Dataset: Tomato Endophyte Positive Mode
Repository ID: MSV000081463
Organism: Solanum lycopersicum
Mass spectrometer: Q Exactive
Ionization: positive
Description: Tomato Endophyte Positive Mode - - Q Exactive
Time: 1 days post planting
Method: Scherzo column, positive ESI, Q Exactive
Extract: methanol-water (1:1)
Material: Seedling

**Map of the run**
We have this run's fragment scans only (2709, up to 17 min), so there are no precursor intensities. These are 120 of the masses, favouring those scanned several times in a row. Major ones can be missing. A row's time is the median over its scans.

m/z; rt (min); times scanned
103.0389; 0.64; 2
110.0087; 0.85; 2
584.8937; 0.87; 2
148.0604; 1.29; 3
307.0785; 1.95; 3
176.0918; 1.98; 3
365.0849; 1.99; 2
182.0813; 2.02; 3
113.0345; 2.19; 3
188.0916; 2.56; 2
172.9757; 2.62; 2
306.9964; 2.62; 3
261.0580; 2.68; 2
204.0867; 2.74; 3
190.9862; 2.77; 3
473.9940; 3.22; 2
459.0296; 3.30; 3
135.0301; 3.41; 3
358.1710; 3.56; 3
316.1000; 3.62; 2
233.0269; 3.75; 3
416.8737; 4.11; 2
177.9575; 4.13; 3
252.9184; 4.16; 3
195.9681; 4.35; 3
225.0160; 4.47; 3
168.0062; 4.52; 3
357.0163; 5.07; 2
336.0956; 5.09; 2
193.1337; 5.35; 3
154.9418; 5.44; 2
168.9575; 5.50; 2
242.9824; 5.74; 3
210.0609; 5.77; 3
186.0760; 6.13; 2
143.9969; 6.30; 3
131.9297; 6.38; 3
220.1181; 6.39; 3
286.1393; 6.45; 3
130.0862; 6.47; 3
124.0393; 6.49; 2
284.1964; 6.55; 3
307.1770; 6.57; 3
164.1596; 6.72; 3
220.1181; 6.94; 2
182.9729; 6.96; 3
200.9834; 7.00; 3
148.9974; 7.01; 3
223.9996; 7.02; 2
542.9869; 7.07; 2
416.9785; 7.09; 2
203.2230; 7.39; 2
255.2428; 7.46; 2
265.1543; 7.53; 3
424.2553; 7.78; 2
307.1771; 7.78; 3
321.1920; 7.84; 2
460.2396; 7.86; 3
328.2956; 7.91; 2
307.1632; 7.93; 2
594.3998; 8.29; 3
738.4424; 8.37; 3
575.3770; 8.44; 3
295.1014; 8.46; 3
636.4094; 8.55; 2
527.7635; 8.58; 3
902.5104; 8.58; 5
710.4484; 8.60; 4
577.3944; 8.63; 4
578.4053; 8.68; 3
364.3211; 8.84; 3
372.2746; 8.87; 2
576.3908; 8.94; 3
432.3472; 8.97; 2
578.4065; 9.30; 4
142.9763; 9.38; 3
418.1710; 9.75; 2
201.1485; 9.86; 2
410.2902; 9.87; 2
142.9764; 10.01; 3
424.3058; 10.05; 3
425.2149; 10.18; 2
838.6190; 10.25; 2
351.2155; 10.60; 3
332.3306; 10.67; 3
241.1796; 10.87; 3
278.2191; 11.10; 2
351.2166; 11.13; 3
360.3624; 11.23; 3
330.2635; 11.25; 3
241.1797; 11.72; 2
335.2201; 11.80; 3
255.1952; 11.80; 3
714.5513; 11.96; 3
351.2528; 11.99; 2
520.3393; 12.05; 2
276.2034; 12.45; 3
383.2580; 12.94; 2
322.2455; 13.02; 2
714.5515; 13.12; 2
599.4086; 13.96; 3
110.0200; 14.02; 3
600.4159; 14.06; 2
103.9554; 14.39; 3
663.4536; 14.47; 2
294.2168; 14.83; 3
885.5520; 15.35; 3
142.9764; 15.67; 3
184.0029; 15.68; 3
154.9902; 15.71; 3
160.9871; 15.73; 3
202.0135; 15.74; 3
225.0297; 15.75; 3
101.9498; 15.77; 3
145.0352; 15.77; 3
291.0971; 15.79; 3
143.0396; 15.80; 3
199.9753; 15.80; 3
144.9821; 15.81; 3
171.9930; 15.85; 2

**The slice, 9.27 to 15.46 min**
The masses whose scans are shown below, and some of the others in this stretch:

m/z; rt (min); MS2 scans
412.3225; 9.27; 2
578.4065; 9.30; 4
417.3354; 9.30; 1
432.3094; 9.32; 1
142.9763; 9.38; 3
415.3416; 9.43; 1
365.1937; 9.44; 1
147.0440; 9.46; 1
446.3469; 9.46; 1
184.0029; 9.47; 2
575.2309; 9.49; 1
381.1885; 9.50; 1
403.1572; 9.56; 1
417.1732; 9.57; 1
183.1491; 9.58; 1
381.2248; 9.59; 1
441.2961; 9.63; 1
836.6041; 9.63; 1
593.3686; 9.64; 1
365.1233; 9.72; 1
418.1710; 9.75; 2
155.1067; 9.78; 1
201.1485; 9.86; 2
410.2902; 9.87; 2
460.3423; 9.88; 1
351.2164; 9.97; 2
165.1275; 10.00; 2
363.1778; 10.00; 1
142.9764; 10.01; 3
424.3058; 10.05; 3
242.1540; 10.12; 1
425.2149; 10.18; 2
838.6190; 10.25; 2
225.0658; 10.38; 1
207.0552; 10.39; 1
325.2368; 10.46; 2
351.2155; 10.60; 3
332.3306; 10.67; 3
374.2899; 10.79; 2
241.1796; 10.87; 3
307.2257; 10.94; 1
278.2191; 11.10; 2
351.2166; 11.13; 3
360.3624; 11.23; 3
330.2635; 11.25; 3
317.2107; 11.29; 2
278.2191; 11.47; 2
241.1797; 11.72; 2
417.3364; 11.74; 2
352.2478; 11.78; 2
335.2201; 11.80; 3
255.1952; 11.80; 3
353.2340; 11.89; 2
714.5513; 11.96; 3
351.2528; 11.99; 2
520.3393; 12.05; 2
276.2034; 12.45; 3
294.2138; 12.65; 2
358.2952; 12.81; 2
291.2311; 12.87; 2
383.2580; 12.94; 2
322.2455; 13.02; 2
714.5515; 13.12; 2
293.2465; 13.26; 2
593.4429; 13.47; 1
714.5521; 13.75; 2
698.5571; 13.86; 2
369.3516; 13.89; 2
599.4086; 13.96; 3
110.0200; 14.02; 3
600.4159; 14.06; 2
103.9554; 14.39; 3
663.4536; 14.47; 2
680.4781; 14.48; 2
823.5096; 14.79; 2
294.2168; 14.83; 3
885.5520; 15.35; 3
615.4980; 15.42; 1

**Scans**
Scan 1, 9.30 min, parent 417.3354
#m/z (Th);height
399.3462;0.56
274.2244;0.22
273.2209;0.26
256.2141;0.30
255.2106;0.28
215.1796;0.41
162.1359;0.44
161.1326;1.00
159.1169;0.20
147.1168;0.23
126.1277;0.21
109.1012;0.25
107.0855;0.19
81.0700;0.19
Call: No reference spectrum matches. No confident formula. Small ions: 161.1326 C12H17+, 159.1169 C12H15+, 147.1168 C11H15+, 126.1277 C8H16N+, 109.1012 C8H13+.

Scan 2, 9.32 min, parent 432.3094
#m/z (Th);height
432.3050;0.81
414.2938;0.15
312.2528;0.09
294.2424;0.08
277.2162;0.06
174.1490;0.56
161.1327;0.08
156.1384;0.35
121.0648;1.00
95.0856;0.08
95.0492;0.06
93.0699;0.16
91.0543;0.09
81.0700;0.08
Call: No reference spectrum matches. Tentative formulas, best first: C26H42NO4+, score 0.55. Small ions: 174.1490 C9H20NO2+, 156.1384 C9H18NO+, 121.0648 C8H9O+, 93.0699 C7H9+, 91.0543 C7H7+.

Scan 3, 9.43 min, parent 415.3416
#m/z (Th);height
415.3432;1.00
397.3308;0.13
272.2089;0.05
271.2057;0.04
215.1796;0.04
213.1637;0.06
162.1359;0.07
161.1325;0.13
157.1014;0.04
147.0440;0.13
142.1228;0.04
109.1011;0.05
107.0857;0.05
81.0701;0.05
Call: Tentative composition C27H44NO2+. The selected precursor is its M+1 isotope peak. (p = 0.57)

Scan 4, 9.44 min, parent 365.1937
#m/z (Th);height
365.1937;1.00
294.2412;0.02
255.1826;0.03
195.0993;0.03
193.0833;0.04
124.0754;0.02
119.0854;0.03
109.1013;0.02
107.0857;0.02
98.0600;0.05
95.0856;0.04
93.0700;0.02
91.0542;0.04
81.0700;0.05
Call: Tentative composition C18H30NaO6+. This spectrum alone may not be enough to confirm it. (p = 0.53)

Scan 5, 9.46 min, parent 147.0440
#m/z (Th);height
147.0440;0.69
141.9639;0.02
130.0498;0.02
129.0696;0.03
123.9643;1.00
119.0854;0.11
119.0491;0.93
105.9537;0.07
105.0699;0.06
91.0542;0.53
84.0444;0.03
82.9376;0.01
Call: The ion is C9H7O2+. (p = 1.00)

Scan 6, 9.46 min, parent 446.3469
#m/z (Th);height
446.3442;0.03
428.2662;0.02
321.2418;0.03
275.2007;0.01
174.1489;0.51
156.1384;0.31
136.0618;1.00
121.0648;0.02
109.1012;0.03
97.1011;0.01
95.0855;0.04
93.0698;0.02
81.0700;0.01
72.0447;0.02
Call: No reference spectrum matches. No confident formula. Small ions: 174.1489 C9H20NO2+, 156.1384 C9H18NO+, 136.0618 C5H6N5+.

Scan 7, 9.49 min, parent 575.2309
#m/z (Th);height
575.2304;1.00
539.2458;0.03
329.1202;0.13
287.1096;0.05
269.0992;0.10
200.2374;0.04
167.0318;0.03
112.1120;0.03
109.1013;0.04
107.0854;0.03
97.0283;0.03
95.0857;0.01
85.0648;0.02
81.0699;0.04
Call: Likely formula C24H40O14 ([M+Na]+, ion C24H40NaO14+). (p = 0.94).
Chance of each structure for C24H40O14 [M+Na]+:
  0.17 CCC(C)C(=O)OC1C(O)C(CO)OC(OC2(CO)OC(CO)C(O)C2OC(=O)CC(C)C)C1OC(C)=O
  0.12 CC(=O)OC1C(OC2(CO)OC(CO)C(O)C2OC(=O)CC(C)C)OC(CO)C(OC(=O)CC(C)C)C1O
  0.71 not listed

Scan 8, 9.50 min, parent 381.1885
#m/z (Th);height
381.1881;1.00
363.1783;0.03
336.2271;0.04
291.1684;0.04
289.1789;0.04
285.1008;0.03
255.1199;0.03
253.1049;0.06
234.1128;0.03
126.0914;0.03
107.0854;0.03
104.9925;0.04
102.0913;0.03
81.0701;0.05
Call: Tentative composition C15H29N2O9+. This spectrum alone may not be enough to confirm it. (p = 0.54)

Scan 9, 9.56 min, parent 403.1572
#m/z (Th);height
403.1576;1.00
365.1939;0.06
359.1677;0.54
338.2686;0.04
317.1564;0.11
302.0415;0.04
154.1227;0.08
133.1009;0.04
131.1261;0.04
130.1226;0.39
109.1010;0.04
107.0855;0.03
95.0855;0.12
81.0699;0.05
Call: Fragment formulas: 359.1677 C15H28NaO8+, 317.1564 C13H26NaO7+, 95.0855 C7H11+, 81.0699 C6H9+. Likely formula C16H28O10 ([M+Na]+, ion C16H28NaO10+). (p = 0.78)

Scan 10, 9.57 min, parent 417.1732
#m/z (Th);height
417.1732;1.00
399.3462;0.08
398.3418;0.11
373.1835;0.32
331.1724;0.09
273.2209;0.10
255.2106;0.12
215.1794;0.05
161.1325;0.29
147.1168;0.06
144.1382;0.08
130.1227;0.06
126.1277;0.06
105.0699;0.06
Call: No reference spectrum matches. No confident formula. Precursor loses CO2 to 373.1835, C3H2O3 to 331.1724. Small ions: 161.1325 C12H17+, 147.1168 C11H15+, 144.1382 C8H18NO+, 126.1277 C8H16N+, 105.0699 C8H9+.

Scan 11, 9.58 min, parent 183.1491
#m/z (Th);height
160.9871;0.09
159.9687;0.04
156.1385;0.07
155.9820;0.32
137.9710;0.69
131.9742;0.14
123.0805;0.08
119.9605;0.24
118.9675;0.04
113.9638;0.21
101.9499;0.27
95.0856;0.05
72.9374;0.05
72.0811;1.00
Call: Fragments: 156.1385 C9H18NO+, 123.0805 C8H11O+, 95.0856 C7H11+, 72.0811 C4H10N+. Likely formula C10H18N2O ([M+H]+, ion C10H19N2O+). Much of the strong signal is not assigned to this ion.

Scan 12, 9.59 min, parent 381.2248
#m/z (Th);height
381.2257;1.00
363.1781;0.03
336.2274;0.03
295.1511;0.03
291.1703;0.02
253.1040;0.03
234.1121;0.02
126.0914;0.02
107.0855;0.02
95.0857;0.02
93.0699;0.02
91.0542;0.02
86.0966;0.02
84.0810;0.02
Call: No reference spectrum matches. No confident formula. Small ions: 126.0914 C7H12NO+, 93.0699 C7H9+, 91.0542 C7H7+, 86.0966 C5H12N+, 84.0810 C5H10N+.

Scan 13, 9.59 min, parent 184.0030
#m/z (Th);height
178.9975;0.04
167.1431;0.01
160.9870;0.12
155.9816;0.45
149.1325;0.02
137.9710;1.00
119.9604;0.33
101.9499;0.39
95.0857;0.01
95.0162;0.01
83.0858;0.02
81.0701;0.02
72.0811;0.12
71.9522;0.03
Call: Likely inorganic or metal-containing ion. (p = 0.80)

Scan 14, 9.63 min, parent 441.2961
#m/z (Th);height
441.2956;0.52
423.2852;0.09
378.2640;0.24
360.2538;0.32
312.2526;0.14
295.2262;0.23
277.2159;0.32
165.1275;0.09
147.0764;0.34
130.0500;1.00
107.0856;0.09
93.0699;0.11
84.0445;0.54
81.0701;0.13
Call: Assigned ions: 277.2159 C18H29O2+, 147.0764 C5H11N2O3+, 130.0500 C5H8NO3+, 84.0445 C4H6NO+. Likely formula C23H40N2O6 ([M+H]+, ion C23H41N2O6+). (p = 0.89) Likely class: Carboxylic acids and derivatives.

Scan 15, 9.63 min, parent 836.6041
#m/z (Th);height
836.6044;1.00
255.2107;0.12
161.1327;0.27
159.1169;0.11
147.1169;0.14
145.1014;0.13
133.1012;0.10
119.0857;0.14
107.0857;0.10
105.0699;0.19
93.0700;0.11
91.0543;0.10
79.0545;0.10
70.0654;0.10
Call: Peaks explained: 161.1327 C12H17+, 147.1169 C11H15+, 119.0857 C9H11+, 105.0699 C8H9+. Tentative composition C51H82NO8+. (p = 0.53)

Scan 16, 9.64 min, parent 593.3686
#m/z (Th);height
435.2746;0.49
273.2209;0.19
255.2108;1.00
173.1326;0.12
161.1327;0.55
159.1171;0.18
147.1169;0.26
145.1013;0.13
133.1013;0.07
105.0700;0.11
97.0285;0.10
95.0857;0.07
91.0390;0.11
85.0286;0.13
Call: Fragments: 435.2746 C25H39O6+, 255.2108 C19H27+, 161.1327 C12H17+, 147.1169 C11H15+. Likely formula C33H52O9 ([M+H]+, ion C33H53O9+). (p = 0.70) Likely class: Steroids and steroid derivatives.

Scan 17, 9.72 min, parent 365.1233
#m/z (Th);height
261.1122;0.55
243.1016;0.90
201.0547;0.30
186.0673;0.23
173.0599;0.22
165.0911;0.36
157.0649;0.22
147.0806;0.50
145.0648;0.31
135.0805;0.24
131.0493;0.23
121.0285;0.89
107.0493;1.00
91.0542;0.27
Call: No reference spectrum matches. Tentative formulas, best first: C18H21O8+, score 0.89. Small ions: 135.0805 C9H11O+, 107.0493 C7H7O+, 91.0542 C7H7+.

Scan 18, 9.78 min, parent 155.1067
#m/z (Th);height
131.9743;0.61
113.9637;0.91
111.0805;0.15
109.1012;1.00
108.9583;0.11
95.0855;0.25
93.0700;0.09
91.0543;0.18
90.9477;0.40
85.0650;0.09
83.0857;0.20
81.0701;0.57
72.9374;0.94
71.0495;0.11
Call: Likely formula C9H14O2 ([M+H]+, ion C9H15O2+). Much of the strong signal is not assigned to this ion.

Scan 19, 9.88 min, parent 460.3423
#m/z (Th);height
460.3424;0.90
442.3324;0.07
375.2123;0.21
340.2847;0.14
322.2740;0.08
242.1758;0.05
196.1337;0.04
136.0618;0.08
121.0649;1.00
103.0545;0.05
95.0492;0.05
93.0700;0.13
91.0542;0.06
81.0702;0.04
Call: The ion is C28H46NO4+. (p = 0.92)

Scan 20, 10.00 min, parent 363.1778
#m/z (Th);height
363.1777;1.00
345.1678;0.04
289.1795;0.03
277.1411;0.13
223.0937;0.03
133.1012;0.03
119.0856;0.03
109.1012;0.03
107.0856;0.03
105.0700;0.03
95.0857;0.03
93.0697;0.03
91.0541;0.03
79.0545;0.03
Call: Likely formula C18H28O6 ([M+Na]+, ion C18H28NaO6+). (p = 0.92)

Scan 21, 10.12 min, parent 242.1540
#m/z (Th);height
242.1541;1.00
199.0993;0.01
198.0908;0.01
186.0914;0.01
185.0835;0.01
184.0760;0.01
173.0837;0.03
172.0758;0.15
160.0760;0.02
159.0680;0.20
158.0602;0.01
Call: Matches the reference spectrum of 2-(hept-2-en-1-yl)quinolin-4(1H)-one. Formula C16H19NO, ion [M+H]+, structure CCCCC=CCc1cc(=O)c2ccccc2[nH]1. Belongs to Organoheterocyclic compounds / Quinolines and derivatives.

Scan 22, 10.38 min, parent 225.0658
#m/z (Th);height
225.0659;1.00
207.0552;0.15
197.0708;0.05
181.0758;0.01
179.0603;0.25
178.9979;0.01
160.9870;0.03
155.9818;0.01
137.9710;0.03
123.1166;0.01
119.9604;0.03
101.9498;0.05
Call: Likely phenazine-1-carboxylic acid, O=C(O)c1cccc2nc3ccccc3nc12 (C13H8N2O2, [M+H]+). (p = 0.85).
Chance of each structure for C13H8N2O2 [M+H]+:
  0.85 phenazine-1-carboxylic acid, O=C(O)c1cccc2nc3ccccc3nc12
  0.15 not listed

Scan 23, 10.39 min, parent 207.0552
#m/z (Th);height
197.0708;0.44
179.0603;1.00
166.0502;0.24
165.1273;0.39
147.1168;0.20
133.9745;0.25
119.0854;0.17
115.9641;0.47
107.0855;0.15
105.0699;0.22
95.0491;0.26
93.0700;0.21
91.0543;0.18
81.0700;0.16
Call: The ion is C13H7N2O+. Another ion of the same compound would help confirm this. Much of the strong signal is not assigned to this ion.

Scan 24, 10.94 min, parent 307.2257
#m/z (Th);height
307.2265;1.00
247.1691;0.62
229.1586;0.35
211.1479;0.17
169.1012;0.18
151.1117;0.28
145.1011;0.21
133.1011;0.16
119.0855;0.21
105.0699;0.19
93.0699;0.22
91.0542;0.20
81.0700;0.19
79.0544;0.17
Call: Tentative composition C19H31O3+. (p = 0.74)

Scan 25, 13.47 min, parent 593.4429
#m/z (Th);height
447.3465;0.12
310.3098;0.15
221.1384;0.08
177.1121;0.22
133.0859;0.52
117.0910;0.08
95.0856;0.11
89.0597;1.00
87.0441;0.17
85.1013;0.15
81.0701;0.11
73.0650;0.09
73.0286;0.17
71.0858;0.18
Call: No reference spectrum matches. Tentative formulas, best first: C35H61O7+, score 0.24. Small ions: 133.0859 C6H13O3+, 89.0597 C4H9O2+, 87.0441 C4H7O2+, 73.0286 C3H5O2+, 71.0858 C5H11+.

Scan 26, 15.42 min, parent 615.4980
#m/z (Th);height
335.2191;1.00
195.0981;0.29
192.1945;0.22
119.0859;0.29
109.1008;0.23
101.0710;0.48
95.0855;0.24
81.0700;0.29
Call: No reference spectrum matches. No confident formula. Small ions: 119.0859 C9H11+, 109.1008 C8H13+, 101.0710 C4H9N2O+, 95.0855 C7H11+, 81.0700 C6H9+.

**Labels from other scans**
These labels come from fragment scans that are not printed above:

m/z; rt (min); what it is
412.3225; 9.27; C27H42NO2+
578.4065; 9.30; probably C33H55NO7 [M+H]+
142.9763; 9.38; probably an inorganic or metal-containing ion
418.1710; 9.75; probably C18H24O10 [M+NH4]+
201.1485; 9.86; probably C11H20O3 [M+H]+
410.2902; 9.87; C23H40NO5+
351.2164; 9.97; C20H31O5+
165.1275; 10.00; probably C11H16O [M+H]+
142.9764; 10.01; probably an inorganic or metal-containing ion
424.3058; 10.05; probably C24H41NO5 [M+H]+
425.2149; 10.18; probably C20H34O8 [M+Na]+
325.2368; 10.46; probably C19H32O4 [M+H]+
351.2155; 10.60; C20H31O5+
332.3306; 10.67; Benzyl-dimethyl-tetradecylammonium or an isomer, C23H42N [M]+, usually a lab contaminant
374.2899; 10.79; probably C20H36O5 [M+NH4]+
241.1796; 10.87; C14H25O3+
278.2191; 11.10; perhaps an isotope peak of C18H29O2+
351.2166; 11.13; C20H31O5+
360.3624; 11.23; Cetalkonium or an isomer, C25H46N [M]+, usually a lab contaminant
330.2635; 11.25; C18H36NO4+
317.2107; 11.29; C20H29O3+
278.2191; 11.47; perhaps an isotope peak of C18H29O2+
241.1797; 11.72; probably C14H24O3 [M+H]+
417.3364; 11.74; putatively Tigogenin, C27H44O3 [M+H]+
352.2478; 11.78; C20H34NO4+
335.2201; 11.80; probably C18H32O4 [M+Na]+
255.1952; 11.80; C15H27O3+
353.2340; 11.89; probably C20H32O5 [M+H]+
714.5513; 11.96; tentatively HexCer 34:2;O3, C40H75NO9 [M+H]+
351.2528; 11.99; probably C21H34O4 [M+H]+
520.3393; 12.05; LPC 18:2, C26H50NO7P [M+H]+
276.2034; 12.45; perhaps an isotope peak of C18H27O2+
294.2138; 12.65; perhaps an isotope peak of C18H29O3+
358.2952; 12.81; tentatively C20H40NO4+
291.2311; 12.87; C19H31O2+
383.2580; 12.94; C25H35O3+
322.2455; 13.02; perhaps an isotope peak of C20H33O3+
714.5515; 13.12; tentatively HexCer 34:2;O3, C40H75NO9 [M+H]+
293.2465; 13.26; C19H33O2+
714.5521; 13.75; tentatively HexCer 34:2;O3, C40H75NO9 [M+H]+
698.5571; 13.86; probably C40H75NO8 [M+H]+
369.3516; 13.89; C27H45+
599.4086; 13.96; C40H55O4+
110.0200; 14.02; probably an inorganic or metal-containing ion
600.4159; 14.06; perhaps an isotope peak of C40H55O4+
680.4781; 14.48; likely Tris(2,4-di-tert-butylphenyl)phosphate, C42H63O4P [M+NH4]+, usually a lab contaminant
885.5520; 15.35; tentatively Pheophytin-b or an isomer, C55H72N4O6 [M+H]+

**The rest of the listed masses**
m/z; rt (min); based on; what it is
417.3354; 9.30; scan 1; unknown
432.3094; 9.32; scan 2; unknown
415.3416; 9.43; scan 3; perhaps an isotope peak of C27H44NO2+
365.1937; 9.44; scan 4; tentatively C18H30NaO6+
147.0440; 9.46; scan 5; C9H7O2+
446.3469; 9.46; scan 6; unknown
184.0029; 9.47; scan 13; probably an inorganic or metal-containing ion
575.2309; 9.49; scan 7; probably C24H40O14 [M+Na]+
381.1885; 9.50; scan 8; tentatively C15H29N2O9+
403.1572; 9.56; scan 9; probably C16H28O10 [M+Na]+
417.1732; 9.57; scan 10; unknown
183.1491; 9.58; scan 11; probably C10H18N2O [M+H]+ (the spectrum may be mixed)
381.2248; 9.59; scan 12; unknown
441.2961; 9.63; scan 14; probably C23H40N2O6 [M+H]+
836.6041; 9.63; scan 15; tentatively C51H82NO8+
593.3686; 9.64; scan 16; probably C33H52O9 [M+H]+
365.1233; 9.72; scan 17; unknown
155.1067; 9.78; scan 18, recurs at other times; probably C9H14O2 [M+H]+ (the spectrum may be mixed) (perhaps background, or a peak's tail)
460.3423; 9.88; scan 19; C28H46NO4+
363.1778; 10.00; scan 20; probably C18H28O6 [M+Na]+
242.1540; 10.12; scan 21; putatively 2-(hept-2-en-1-yl)quinolin-4(1H)-one, C16H19NO [M+H]+
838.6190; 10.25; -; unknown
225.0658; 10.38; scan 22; likely phenazine-1-carboxylic acid, C13H8N2O2 [M+H]+
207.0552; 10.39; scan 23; probably C13H7N2O+ (the spectrum may be mixed)
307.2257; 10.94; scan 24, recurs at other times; tentatively C19H31O3+ (perhaps background, or a peak's tail)
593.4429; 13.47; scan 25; unknown
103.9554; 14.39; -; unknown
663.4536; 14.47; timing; probably [M+H]+ of the molecule that gives 680.4781 (likely Tris(2,4-di-tert-butylphenyl)phosphate), usually a lab contaminant
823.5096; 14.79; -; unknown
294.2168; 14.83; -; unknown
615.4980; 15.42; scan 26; unknown

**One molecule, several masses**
- At 14.48 min, 2 masses probably come from one molecule, likely Tris(2,4-di-tert-butylphenyl)phosphate (C42H63O4P), usually a lab contaminant: 680.4781 [M+NH4]+ and 663.4536 [M+H]+.